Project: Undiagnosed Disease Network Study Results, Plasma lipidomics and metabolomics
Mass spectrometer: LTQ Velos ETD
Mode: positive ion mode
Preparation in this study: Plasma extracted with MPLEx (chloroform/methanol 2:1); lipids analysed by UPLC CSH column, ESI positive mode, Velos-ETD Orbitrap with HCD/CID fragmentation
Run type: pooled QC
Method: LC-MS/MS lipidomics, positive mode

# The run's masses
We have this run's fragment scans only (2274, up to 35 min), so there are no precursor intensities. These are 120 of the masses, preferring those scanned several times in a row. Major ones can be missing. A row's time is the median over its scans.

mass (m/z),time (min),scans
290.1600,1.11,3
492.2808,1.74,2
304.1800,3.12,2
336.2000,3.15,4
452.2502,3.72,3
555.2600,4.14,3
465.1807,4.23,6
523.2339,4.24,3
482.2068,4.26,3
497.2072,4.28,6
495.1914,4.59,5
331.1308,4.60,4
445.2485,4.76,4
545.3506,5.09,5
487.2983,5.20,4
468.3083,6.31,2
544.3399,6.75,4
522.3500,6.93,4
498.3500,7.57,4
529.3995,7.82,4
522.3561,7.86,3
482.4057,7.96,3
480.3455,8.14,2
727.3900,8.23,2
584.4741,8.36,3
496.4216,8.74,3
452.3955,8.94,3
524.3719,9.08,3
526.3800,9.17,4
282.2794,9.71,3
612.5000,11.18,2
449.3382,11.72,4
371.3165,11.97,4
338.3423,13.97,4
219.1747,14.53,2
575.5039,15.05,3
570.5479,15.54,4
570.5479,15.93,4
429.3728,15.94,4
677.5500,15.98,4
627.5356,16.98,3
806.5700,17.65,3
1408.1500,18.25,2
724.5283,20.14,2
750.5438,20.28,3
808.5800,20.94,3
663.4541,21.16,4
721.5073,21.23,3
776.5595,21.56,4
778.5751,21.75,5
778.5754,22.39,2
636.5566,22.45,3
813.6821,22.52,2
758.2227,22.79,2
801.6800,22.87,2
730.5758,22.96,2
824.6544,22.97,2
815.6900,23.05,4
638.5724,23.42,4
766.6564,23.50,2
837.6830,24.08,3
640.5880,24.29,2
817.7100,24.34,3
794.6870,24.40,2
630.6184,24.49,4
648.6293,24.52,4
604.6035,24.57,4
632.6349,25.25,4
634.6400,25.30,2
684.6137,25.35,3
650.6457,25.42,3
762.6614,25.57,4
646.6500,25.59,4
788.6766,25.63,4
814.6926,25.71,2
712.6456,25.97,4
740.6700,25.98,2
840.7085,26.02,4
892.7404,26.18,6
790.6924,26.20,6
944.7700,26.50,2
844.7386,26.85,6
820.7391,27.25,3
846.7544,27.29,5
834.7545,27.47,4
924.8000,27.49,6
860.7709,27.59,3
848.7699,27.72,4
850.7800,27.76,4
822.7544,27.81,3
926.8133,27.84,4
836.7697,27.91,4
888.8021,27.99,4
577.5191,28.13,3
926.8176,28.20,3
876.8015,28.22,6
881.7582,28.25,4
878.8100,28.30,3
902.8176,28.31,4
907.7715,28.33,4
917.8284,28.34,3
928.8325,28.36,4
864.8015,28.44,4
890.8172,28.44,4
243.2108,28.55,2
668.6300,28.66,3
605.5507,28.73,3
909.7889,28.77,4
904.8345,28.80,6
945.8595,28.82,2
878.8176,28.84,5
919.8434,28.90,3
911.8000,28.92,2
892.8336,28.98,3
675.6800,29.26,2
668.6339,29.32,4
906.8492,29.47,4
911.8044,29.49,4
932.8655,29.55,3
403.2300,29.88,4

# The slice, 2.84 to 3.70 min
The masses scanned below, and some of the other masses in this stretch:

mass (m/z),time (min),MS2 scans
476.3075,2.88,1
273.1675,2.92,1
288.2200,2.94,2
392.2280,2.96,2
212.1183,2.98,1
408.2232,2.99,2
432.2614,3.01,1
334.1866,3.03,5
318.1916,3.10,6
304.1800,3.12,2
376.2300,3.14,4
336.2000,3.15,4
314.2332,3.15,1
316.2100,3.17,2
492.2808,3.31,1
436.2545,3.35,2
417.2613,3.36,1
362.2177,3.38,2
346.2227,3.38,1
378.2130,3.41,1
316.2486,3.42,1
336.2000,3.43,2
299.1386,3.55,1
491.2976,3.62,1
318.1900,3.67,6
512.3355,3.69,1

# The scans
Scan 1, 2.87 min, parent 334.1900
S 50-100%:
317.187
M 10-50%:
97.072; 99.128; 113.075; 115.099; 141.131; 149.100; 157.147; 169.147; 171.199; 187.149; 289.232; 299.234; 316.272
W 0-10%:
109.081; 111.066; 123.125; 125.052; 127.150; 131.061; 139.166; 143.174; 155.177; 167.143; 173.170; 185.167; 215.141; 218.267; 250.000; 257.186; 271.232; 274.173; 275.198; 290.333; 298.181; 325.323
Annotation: Small ions: 167.143 C11H19O+, 131.061 C8H7N2+, 111.066 C4H7N4+.

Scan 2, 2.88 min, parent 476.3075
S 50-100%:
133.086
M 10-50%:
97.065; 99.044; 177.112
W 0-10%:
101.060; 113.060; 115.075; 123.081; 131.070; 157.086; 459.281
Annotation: Likely decaethylene glycol, OCCOCCOCCOCCOCCOCCOCCOCCOCCOCCO (C20H42O11, [M+NH4]+). Likely class: Organooxygen compounds.
Peaks:
97.065 C6H9O+
99.044 C5H7O2+
113.060 C6H9O2+
115.075 C6H11O2+
123.081 C8H11O+
131.070 C6H11O3+
133.086 C6H13O3+
177.112 C8H17O4+
459.281 C20H43O11+ (loss of NH3)
Structure candidates for C20H42O11 [M+NH4]+, most likely first:
decaethylene glycol, OCCOCCOCCOCCOCCOCCOCCOCCOCCOCCO: 82%
not listed: 18%

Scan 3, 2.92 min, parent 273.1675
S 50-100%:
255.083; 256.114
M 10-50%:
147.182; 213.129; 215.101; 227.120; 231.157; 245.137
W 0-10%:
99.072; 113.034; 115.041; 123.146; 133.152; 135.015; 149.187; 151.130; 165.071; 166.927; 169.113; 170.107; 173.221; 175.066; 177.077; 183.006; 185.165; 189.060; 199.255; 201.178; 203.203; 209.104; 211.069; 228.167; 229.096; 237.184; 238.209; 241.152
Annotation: Neutral losses: C2H4 to 245.137, C2H2O to 231.157.

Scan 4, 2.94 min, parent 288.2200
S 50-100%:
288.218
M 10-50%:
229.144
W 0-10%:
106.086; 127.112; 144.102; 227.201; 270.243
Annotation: Best ion formula, uncertain: C15H30NO4+.
Peaks:
106.086 C4H12NO2+
127.112 C8H15O+
144.102 C7H14NO2+
229.144 C12H21O4+ (loss of C3H9N)
288.218 C15H30NO4+ precursor

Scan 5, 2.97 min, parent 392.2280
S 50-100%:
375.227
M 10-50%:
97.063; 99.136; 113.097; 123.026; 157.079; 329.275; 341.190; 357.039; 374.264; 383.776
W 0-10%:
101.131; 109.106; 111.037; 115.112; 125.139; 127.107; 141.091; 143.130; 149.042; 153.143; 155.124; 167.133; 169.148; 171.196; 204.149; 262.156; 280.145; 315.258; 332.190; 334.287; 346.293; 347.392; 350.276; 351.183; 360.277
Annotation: Best ion formula, uncertain: C19H30N5O4+. A better scan would help confirm this.

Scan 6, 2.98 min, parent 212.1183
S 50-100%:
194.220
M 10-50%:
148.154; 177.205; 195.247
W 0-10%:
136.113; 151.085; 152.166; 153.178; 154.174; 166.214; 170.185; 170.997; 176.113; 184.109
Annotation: Best ion formula, uncertain: C13H14N3+. A better scan would help confirm this. Some main peaks are unassigned, so the spectrum may be mixed.

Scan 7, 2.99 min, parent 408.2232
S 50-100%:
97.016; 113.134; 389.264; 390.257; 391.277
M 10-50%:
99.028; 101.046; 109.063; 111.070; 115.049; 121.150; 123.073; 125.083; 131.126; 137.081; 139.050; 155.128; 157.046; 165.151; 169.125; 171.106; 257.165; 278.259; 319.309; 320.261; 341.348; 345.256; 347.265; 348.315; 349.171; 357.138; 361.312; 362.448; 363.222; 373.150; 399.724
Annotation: Small ions: 139.050 C6H7N2O2+.

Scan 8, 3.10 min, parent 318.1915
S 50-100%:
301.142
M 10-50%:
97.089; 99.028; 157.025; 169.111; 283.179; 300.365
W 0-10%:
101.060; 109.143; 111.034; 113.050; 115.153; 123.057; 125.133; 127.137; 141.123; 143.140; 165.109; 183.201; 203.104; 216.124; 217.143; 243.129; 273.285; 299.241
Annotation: Ion formula C15H28NO6+; adduct and structure open. A better scan would help confirm this. Some main peaks are unassigned, so the spectrum may be mixed.

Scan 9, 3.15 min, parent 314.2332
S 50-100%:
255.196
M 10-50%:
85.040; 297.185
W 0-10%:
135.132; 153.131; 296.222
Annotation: Ion formula C17H32NO4+; adduct and structure open. A better scan would help confirm this.
Peaks:
255.196 C15H27O3+ (loss of C2H5NO)
296.222 C17H30NO3+ (loss of H2O)

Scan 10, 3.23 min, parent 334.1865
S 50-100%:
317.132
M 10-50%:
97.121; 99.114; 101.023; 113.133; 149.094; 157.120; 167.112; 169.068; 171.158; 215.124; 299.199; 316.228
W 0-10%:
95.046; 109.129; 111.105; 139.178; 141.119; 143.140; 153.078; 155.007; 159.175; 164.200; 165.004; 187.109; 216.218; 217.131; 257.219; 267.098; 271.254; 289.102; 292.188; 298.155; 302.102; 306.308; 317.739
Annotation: Ion formula C15H28NO7+; adduct and structure open. A better scan would help confirm this. Some main peaks are unassigned, so the spectrum may be mixed.

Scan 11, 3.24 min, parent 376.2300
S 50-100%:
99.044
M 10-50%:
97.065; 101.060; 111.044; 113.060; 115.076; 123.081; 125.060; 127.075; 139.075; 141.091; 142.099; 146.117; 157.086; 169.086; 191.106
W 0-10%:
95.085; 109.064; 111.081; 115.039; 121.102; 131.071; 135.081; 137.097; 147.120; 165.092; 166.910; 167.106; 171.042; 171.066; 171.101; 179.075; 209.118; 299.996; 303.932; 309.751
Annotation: Candidate ion formulas, none certain: C16H35NNaO7+ 0.79. Top candidate: [M+Na]+ of C16H35NO7. If C16H35NNaO7+: peaks explained: 171.066 C8H11O4+, 169.086 C9H13O3+, 165.092 C10H13O2+, 157.086 C8H13O3+, 146.117 C7H16NO2+, 141.091 C8H13O2+, 139.075 C8H11O2+, 137.097 C9H13O+, 135.081 C9H11O+, 131.071 C6H11O3+, 127.075 C7H11O2+, 125.060 C7H9O2+, 123.081 C8H11O+, 121.102 C9H13+, 115.076 C6H11O2+, 115.039 C5H7O3+, 113.060 C6H9O2+, 111.081 C7H11O+, 111.044 C6H7O2+, 109.064 C7H9O+, 101.060 C5H9O2+, 99.044 C5H7O2+, 97.065 C6H9O+, 95.085 C7H11+.

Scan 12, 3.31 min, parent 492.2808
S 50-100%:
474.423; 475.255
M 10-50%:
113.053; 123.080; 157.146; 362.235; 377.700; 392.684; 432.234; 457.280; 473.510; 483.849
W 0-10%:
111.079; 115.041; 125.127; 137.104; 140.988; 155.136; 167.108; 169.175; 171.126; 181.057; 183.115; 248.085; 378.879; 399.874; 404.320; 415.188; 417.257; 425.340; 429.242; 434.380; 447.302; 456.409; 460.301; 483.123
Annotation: Ion formula C23H42NO10+; adduct and structure open. A better scan would help confirm this.

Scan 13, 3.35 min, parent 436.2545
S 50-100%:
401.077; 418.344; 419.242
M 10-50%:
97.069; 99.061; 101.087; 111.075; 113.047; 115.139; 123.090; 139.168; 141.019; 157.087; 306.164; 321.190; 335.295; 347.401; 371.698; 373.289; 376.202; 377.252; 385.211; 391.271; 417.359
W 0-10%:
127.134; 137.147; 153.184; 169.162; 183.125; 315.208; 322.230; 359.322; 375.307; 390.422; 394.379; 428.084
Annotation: Best ion formula, uncertain: C20H38NO9+. A better scan would help confirm this.

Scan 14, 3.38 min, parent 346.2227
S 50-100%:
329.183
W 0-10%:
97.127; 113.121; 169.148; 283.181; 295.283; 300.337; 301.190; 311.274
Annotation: Ion formula C17H32NO6+; adduct and structure open. A better scan would help confirm this.

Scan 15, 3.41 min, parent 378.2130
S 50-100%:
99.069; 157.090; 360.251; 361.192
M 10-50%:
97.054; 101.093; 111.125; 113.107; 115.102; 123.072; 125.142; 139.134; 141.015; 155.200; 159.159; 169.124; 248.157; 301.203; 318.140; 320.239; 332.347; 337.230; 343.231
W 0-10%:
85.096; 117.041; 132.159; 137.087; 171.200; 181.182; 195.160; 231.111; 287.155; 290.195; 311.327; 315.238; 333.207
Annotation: Best ion formula, uncertain: C17H32NO8+. A better scan would help confirm this. Some main peaks are unassigned, so the spectrum may be mixed.

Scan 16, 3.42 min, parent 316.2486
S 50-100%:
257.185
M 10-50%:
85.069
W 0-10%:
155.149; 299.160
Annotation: Ion formula C17H34NO4+; adduct and structure open. A better scan would help confirm this. Some main peaks are unassigned, so the spectrum may be mixed.

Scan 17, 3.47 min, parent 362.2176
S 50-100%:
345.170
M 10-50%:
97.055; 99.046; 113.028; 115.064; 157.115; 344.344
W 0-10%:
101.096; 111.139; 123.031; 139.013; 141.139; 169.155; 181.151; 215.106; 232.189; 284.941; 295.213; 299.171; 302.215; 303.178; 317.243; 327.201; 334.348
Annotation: Ion formula C17H32NO7+; adduct and structure open. A better scan would help confirm this. Some main peaks are unassigned, so the spectrum may be mixed.

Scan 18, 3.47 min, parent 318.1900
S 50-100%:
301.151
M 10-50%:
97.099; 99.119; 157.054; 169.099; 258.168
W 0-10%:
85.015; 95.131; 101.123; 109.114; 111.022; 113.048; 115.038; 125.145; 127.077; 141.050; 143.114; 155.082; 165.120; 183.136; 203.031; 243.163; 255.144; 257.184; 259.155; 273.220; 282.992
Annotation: Ion formula C15H28NO6+; adduct and structure open. A better scan would help confirm this.

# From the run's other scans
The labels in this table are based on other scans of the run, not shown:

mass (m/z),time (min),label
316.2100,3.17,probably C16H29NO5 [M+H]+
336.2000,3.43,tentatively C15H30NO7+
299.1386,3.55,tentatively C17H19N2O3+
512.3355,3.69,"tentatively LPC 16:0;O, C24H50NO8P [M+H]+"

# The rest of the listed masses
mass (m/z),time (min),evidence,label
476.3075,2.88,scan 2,"likely decaethylene glycol, C20H42O11 [M+NH4]+, usually a lab contaminant"
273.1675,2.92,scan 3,unknown
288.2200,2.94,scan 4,tentatively C15H30NO4+
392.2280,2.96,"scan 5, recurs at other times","tentatively C19H30N5O4+ (perhaps background, or a peak's tail)"
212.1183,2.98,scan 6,tentatively C13H14N3+ (the spectrum may be mixed)
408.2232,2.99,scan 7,unknown
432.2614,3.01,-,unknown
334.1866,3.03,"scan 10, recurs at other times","probably C15H28NO7+ (the spectrum may be mixed) (perhaps background, or a peak's tail)"
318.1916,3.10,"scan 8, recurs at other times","probably C15H28NO6+ (the spectrum may be mixed) (perhaps background, or a peak's tail)"
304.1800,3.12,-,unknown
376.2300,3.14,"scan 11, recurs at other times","unknown (perhaps background, or a peak's tail)"
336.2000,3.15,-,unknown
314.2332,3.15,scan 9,probably C17H32NO4+
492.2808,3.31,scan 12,probably C23H42NO10+
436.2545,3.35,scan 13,tentatively C20H38NO9+
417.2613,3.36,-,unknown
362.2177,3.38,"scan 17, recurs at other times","probably C17H32NO7+ (the spectrum may be mixed) (perhaps background, or a peak's tail)"
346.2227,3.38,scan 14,probably C17H32NO6+
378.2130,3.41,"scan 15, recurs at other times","tentatively C17H32NO8+ (the spectrum may be mixed) (perhaps background, or a peak's tail)"
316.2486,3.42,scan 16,probably C17H34NO4+ (the spectrum may be mixed)
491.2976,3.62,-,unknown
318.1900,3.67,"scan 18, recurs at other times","probably C15H28NO6+ (perhaps background, or a peak's tail)"